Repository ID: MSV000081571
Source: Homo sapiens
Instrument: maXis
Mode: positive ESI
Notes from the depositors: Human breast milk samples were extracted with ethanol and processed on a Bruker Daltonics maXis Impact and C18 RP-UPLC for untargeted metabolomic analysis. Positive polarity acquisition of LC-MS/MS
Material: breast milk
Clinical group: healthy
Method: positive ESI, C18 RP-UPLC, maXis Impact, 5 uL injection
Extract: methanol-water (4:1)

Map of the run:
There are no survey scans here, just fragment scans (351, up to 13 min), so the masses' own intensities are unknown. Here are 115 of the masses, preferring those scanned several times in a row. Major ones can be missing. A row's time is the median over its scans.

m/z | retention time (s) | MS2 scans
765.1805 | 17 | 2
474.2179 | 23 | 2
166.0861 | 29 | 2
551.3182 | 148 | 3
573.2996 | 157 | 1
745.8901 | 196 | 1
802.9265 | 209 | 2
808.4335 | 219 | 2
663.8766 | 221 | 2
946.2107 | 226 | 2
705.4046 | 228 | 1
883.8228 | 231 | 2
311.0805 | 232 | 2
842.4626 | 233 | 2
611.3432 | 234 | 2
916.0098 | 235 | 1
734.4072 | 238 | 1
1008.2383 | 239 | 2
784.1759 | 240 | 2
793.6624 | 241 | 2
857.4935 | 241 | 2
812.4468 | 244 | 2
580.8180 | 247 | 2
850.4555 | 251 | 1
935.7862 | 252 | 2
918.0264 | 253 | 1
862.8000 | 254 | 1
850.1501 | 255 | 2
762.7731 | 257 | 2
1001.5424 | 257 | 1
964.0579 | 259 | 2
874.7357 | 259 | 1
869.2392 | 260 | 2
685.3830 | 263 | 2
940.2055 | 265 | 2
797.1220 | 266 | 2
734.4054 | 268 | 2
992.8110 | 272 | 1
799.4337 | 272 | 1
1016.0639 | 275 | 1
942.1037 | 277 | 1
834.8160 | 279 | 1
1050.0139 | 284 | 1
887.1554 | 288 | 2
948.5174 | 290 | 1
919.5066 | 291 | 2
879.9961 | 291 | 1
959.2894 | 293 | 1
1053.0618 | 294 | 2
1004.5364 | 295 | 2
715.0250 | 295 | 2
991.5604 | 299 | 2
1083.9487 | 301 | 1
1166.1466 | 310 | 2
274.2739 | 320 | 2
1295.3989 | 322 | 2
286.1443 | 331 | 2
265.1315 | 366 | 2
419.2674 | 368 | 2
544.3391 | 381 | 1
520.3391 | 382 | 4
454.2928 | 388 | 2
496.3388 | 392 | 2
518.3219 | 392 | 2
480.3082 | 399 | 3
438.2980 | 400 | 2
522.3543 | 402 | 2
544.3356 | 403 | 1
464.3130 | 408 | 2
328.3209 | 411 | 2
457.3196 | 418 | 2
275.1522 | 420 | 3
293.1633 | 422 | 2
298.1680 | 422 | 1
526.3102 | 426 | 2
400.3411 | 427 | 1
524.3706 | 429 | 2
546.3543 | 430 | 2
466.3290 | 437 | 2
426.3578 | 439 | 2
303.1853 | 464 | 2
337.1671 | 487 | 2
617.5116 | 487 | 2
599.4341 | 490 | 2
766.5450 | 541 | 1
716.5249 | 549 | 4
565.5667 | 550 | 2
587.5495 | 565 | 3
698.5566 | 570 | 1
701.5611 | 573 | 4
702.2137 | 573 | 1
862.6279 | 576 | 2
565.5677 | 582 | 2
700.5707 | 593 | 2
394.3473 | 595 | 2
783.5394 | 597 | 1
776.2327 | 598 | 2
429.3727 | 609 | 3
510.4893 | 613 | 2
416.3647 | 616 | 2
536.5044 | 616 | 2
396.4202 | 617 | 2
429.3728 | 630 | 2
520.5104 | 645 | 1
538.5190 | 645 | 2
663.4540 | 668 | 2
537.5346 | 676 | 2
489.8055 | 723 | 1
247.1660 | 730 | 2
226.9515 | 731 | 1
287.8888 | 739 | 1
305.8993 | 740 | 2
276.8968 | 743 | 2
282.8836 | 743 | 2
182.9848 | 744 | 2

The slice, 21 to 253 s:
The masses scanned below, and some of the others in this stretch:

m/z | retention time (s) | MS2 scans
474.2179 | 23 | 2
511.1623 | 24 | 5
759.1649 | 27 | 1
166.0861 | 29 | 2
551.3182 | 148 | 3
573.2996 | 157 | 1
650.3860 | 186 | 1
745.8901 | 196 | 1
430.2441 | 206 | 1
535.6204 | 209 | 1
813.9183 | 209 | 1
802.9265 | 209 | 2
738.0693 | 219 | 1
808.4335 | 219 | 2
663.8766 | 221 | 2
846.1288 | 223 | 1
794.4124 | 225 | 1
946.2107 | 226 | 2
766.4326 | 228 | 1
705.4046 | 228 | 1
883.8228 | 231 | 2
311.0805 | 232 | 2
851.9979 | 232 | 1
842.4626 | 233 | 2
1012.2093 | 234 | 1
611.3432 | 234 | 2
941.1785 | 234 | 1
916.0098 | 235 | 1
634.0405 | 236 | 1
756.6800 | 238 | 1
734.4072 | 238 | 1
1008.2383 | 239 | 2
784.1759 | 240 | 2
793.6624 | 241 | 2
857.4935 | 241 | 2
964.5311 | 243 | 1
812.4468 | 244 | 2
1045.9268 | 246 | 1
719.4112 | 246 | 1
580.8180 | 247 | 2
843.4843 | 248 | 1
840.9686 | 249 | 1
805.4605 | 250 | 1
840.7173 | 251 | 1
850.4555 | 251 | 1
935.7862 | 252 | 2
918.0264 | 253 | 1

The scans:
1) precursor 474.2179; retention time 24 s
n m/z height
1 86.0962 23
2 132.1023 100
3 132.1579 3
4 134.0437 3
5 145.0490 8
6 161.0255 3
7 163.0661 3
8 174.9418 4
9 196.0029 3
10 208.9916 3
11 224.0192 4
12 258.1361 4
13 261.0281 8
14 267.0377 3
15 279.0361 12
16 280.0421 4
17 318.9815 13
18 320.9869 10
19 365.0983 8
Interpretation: Fragments with one fitting formula: 132.1023 C6H14NO2+, 86.0962 C5H12N+.

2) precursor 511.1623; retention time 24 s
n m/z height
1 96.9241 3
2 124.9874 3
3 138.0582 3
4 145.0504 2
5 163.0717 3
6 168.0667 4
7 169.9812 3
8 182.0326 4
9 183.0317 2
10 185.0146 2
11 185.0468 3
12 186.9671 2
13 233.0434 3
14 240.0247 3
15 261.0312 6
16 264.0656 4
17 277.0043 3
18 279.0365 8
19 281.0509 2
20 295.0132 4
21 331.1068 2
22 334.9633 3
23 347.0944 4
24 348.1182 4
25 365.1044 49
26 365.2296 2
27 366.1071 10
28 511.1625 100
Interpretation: Ion C18H32NaO15+, likely [M+Na]+ of C18H32O15; structure open. Estimated probability 0.81.
Peak assignments:
  511.1625 C18H32NaO15+ precursor
  365.1044 C12H22NaO11+
  347.0944 C12H20NaO10+
  281.0509 C9H13O10+
  233.0434 C12H9O5+
  145.0504 C6H9O4+

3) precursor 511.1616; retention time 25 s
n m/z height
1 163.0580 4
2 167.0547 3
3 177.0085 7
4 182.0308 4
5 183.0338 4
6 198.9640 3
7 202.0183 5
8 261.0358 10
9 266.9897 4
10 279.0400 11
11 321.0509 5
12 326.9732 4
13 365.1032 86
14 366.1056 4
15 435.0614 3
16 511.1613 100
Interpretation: The ion is C18H32NaO15+. A better scan would help confirm this.

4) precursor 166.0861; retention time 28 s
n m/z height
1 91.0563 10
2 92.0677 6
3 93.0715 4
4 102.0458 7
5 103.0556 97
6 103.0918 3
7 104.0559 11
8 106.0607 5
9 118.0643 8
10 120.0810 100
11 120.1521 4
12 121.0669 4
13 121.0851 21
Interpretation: The ion is C9H12NO2+. A better scan would help confirm this.

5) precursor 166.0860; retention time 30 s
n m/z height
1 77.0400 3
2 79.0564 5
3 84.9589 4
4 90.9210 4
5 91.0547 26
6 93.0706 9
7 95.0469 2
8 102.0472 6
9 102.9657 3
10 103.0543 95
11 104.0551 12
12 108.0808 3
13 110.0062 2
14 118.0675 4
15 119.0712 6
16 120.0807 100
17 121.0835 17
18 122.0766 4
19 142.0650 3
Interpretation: [M+H]+, C9H11NO2, NC(Cc1ccccc1)C(=O)O, Phenylalanine [level 2]. Belongs to Organic acids and derivatives > Carboxylic acids and derivatives.
Peak assignments:
  120.0807 C8H10N+ phenylalanine immonium
  103.0543 C8H7+ (CH5NO2 lost)
  93.0706 C7H9+ (C2H3NO2 lost)
  91.0547 C7H7+ benzyl/tropylium

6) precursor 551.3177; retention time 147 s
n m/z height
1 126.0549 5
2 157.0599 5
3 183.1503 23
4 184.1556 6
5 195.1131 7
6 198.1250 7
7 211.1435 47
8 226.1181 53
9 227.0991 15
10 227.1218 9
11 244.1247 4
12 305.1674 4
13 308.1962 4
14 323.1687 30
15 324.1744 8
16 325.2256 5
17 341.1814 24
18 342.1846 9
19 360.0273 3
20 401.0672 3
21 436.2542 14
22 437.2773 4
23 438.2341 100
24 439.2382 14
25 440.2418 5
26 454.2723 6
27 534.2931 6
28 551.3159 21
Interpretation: Ion C26H43N6O7+, likely [M+H]+ of C26H42N6O7; structure open. Estimated probability 0.96. Class: Polypeptides.
Candidates for C26H42N6O7 [M+H]+, with the chance of each:
  CCC(C)C(N)C(=O)N1CCCC1C(=O)N1CCCC1C(=O)NC(CCC(N)=O)C(=O)N1CCCC1C(=O)O (in silico) 8%
  CC(C)CC(N)C(=O)N1CCCC1C(=O)N1CCCC1C(=O)NC(CCC(N)=O)C(=O)N1CCCC1C(=O)O (in silico) 4%
  not listed 88%
Peak assignments:
  551.3159 C26H43N6O7+ precursor
  534.2931 C26H40N5O7+ (NH3 lost)
  438.2341 C20H32N5O6+
  436.2542 C21H34N5O5+
  341.1814 C15H25N4O5+
  244.1247 C5H18N5O6+
  227.0991 C5H15N4O6+
  226.1181 C10H16N3O3+
  211.1435 C11H19N2O2+
  195.1131 C10H15N2O2+
  157.0599 C6H9N2O3+
  126.0549 C6H8NO2+

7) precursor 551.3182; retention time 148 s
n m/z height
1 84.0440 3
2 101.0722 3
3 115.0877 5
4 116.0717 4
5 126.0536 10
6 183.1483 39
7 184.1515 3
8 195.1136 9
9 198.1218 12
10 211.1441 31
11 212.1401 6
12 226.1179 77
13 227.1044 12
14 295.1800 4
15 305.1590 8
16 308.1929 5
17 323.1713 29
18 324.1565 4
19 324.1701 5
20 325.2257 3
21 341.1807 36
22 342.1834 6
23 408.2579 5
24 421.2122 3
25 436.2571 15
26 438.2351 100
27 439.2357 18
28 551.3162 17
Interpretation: Ion C26H43N6O7+, likely [M+H]+ of C26H42N6O7; structure open. Estimated probability 0.99. Class: Polypeptides.
Candidates for C26H42N6O7 [M+H]+, with the chance of each:
  CCC(C)C(N)C(=O)N1CCCC1C(=O)N1CCCC1C(=O)NC(CCC(N)=O)C(=O)N1CCCC1C(=O)O (in silico) 8%
  CC(C)CC(N)C(=O)N1CCCC1C(=O)N1CCCC1C(=O)NC(CCC(N)=O)C(=O)N1CCCC1C(=O)O (in silico) 4%
  not listed 88%
Peak assignments:
  551.3162 C26H43N6O7+ precursor
  438.2351 C20H32N5O6+
  341.1807 C15H25N4O5+
  323.1713 C15H23N4O4+
  308.1929 C11H26N5O5+
  305.1590 C14H25O7+
  295.1800 C19H23N2O+
  227.1044 C11H11N6+
  226.1179 C10H16N3O3+
  212.1401 C10H18N3O2+
  211.1441 C11H19N2O2+
  198.1218 C7H14N6O+•
  195.1136 C10H15N2O2+
  183.1483 C10H19N2O+
  126.0536 C4H6N4O+•

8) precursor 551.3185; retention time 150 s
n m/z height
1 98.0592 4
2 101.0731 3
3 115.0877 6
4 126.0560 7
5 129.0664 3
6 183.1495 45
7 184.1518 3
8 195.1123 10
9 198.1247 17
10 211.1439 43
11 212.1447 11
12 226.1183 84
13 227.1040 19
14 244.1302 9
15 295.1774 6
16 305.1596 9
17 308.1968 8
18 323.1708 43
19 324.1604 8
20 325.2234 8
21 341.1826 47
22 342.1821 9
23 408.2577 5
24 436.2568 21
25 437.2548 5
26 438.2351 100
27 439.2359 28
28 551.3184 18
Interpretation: Ion C26H43N6O7+, likely [M+H]+ of C26H42N6O7; structure open. Estimated probability 0.99. Class: Polypeptides.
Candidates for C26H42N6O7 [M+H]+, with the chance of each:
  CCC(C)C(N)C(=O)N1CCCC1C(=O)N1CCCC1C(=O)NC(CCC(N)=O)C(=O)N1CCCC1C(=O)O (in silico) 8%
  CC(C)CC(N)C(=O)N1CCCC1C(=O)N1CCCC1C(=O)NC(CCC(N)=O)C(=O)N1CCCC1C(=O)O (in silico) 4%
  not listed 88%
Peak assignments:
  551.3184 C26H43N6O7+ precursor
  438.2351 C20H32N5O6+
  342.1821 C19H24N3O3+
  341.1826 C15H25N4O5+
  323.1708 C15H23N4O4+
  308.1968 C16H26N3O3+
  227.1040 C11H11N6+
  226.1183 C10H16N3O3+
  211.1439 C11H19N2O2+
  195.1123 C10H15N2O2+
  183.1495 C10H19N2O+

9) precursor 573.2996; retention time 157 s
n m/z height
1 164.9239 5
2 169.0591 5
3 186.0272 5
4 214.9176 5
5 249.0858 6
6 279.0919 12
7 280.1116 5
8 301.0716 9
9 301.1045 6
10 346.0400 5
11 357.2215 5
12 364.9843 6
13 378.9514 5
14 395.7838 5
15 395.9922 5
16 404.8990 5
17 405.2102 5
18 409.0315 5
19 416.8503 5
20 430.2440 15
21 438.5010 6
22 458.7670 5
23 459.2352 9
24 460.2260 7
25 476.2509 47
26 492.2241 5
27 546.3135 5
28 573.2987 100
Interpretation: Ion C26H42N6NaO7+, likely [M+Na]+ of C26H42N6O7; structure open. Estimated probability 0.89. Class: Polypeptides. Another ion of the same compound would help confirm this.
Peak assignments:
  573.2987 C26H42N6NaO7+ precursor
  476.2509 C23H34N5O6+ (C3H8NNaO lost)
  357.2215 C13H30N6NaO4+
  346.0400 C11H9N5NaO7+
  186.0272 C7H5N3NaO2+

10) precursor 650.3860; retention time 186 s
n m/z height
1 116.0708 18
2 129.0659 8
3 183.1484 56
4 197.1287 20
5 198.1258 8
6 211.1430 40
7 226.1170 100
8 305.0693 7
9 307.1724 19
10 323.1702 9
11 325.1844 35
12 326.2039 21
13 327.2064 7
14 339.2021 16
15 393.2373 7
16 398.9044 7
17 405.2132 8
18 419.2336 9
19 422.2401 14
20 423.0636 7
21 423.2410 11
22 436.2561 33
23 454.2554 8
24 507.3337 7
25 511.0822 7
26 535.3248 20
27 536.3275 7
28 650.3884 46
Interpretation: Ion C31H52N7O8+, likely [M+H]+ of C31H51N7O8; structure open. Estimated probability 0.94.
Candidates for C31H51N7O8 [M+H]+, with the chance of each:
  CCC(C)C(NC(=O)C1CCCN1C(=O)C(CCC(N)=O)NC(=O)C1CCCN1C(=O)C(N)C(C)C)C(=O)N1CCCC1C(=O)O (in silico) 7%
  CC(C)CC(NC(=O)C1CCCN1C(=O)C(CCC(N)=O)NC(=O)C1CCCN1C(=O)C(N)C(C)C)C(=O)N1CCCC1C(=O)O (in silico) 4%
  not listed 89%
Peak assignments:
  650.3884 C31H52N7O8+ precursor
  454.2554 C22H36N3O7+
  436.2561 C21H34N5O5+
  423.2410 C26H33NO4+•
  422.2401 C20H32N5O5+
  405.2132 C20H29N4O5+
  393.2373 C21H33N2O5+
  326.2039 C11H28N5O6+
  307.1724 C10H23N6O5+
  226.1170 C8H14N6O2+•
  211.1430 C9H17N5O+•
  197.1287 C10H17N2O2+
  183.1484 C10H19N2O+
  129.0659 C5H9N2O2+
  116.0708 C5H10NO2+

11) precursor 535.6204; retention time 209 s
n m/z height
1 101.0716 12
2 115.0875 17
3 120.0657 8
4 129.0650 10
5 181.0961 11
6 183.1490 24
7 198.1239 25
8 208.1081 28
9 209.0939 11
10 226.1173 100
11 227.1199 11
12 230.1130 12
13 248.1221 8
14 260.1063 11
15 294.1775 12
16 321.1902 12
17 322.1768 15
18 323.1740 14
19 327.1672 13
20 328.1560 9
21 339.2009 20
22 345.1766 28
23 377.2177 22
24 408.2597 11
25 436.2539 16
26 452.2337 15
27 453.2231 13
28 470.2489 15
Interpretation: Fragments with one fitting formula: 120.0657 C4H10NO3+, 101.0716 C4H9N2O+.

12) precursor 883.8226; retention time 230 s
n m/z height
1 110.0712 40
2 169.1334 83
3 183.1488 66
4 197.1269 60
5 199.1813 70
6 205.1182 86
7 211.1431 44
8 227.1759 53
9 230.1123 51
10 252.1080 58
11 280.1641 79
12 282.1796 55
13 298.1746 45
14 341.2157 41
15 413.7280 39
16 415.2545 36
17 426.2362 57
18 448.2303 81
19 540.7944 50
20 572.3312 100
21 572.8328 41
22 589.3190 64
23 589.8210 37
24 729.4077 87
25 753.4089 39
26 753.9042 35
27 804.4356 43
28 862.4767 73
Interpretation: Fragments with one fitting formula: 169.1334 C9H17N2O+, 110.0712 C5H8N3+.

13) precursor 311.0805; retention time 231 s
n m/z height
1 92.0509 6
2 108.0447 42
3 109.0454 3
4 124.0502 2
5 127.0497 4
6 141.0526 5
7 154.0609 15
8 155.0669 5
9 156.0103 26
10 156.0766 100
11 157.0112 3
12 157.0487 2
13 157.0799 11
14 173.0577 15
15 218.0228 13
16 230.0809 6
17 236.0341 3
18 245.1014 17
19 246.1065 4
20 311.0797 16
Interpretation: Likely Sulfadimethoxine, COc1cc(NS(=O)(=O)c2ccc(N)cc2)nc(OC)n1 (C12H14N4O4S, [M+H]+). Estimated probability 0.78. Class: Benzene and substituted derivatives.
Candidates for C12H14N4O4S [M+H]+, with the chance of each:
  Sulfadimethoxine, COc1cc(NS(=O)(=O)c2ccc(N)cc2)nc(OC)n1 78%
  sulphamoprine, COc1cc(OC)nc(NS(=O)(=O)c2ccc(N)cc2)n1 9%
  Sulfadoxine, COc1ncnc(NS(=O)(=O)c2ccc(N)cc2)c1OC 5%
  not listed 8%
Peak assignments:
  311.0797 C12H15N4O4S+ precursor
  218.0228 C6H8N3O4S+ (C6H7N lost)
  173.0577 C9H7N3O+•
  156.0766 C6H10N3O2+
  154.0609 C6H8N3O2+
  108.0447 C6H6NO+

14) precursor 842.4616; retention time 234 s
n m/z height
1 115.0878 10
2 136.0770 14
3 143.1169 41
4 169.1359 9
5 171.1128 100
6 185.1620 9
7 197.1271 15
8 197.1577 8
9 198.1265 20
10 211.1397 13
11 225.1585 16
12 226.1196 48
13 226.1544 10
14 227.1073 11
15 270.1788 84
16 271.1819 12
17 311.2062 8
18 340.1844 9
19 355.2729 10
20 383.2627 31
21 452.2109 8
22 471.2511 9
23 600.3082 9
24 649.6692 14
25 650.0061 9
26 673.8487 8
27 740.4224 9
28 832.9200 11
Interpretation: Fragments with one fitting formula: 171.1128 C8H15N2O2+.

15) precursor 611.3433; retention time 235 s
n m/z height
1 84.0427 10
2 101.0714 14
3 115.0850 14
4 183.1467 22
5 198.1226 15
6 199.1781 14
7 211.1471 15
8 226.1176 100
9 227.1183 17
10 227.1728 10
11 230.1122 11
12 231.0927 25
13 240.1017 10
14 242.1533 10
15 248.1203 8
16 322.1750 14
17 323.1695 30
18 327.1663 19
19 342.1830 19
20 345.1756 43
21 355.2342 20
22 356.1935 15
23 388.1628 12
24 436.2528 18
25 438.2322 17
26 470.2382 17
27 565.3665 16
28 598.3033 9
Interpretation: Fragments with one fitting formula: 101.0714 C4H9N2O+.

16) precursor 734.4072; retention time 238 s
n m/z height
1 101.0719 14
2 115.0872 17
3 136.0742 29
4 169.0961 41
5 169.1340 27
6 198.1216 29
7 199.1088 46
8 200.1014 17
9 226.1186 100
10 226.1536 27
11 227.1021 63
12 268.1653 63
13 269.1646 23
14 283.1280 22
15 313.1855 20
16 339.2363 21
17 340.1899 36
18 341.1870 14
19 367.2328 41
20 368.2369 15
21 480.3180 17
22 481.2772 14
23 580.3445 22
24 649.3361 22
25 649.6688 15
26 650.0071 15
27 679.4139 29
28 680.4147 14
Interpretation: Fragments with one fitting formula: 169.1340 C9H17N2O+, 115.0872 C5H11N2O+.

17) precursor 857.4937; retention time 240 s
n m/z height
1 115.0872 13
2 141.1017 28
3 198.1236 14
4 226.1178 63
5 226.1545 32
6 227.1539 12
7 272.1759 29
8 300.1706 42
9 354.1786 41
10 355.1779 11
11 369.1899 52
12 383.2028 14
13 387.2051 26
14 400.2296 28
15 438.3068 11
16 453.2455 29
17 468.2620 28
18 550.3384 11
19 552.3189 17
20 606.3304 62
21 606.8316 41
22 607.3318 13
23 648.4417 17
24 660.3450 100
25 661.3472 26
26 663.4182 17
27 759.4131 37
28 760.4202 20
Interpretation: Fragments with one fitting formula: 115.0872 C5H11N2O+.

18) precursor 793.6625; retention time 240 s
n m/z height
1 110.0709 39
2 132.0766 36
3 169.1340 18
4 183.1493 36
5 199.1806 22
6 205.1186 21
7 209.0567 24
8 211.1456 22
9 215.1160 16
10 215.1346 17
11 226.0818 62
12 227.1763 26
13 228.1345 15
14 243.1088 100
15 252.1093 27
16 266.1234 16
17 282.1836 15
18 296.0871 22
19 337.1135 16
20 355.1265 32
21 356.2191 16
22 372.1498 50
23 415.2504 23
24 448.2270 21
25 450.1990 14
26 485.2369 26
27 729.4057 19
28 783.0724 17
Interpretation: Fragments with one fitting formula: 169.1340 C9H17N2O+, 110.0709 C5H8N3+.

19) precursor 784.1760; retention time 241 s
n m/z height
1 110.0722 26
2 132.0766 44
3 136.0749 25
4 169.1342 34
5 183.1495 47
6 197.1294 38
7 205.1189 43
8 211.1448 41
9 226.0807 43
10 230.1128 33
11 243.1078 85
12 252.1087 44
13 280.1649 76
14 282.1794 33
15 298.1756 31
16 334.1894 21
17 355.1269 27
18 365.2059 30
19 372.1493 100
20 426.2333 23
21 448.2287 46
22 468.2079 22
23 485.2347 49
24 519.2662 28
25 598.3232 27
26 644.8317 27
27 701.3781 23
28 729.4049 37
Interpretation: Fragments with one fitting formula: 169.1342 C9H17N2O+.

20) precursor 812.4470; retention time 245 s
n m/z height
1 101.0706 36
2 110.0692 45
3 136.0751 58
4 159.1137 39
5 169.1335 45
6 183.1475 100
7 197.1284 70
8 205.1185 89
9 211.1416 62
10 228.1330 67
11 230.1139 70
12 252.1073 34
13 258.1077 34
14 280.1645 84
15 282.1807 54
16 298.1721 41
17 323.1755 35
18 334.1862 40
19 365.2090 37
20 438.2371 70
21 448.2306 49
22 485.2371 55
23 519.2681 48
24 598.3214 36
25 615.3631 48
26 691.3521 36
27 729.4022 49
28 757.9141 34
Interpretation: Fragments with one fitting formula: 169.1335 C9H17N2O+, 101.0706 C4H9N2O+.

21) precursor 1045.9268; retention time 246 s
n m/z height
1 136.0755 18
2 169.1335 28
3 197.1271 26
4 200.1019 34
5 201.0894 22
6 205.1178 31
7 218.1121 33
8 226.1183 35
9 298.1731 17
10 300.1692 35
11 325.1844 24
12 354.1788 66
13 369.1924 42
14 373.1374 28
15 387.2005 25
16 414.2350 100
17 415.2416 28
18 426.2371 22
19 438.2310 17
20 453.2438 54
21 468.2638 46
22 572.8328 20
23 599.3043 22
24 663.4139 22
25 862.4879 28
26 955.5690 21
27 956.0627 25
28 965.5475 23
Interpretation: Fragments with one fitting formula: 169.1335 C9H17N2O+, 136.0755 C8H10NO+.

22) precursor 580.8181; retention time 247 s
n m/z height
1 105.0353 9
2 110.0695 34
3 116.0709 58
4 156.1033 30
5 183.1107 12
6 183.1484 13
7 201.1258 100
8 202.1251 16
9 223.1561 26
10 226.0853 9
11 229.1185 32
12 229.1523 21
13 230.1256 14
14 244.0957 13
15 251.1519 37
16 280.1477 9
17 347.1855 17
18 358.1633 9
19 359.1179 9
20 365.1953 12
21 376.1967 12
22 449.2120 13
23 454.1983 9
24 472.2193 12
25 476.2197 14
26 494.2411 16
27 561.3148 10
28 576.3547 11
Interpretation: Fragments with one fitting formula: 116.0709 C5H10NO2+.

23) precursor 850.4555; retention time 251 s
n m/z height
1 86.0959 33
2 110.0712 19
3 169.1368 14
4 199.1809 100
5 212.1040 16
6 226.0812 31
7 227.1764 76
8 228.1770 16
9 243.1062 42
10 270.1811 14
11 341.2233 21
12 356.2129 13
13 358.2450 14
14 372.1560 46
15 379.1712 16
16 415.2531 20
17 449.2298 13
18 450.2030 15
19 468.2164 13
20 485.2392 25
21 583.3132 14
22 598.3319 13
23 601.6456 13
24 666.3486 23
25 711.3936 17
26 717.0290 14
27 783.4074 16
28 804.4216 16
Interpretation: Fragments with one fitting formula: 110.0712 C5H8N3+, 86.0959 C5H12N+.

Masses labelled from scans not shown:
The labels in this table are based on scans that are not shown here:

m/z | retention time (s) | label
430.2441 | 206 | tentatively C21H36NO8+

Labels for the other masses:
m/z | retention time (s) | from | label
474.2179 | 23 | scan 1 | unknown
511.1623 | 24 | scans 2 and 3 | probably C18H32O15 [M+Na]+
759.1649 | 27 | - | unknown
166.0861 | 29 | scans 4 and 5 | putatively Phenylalanine, C9H11NO2 [M+H]+
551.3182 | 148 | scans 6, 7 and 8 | probably C26H42N6O7 [M+H]+
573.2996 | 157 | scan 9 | probably C26H42N6O7 [M+Na]+
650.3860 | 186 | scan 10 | probably C31H51N7O8 [M+H]+
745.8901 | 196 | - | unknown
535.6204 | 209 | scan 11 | unknown
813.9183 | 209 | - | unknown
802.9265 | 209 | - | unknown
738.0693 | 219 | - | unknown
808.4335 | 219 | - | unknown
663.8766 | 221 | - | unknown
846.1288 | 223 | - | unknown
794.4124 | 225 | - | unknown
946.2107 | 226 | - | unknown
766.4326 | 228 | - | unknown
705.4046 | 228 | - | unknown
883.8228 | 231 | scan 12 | unknown
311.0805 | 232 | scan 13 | likely Sulfadimethoxine, C12H14N4O4S [M+H]+, often an added standard
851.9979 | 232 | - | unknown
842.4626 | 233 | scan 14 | unknown
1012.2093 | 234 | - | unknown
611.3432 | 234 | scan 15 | unknown
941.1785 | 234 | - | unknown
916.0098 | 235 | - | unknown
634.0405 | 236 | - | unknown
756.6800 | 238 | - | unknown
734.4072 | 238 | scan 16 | unknown
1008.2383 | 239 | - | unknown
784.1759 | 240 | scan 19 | unknown
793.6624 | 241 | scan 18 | unknown
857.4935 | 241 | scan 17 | unknown
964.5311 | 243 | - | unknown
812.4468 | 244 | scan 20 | unknown
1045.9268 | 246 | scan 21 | unknown
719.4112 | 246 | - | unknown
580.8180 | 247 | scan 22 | unknown
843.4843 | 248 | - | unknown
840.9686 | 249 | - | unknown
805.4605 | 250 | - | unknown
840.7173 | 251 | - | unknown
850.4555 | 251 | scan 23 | unknown
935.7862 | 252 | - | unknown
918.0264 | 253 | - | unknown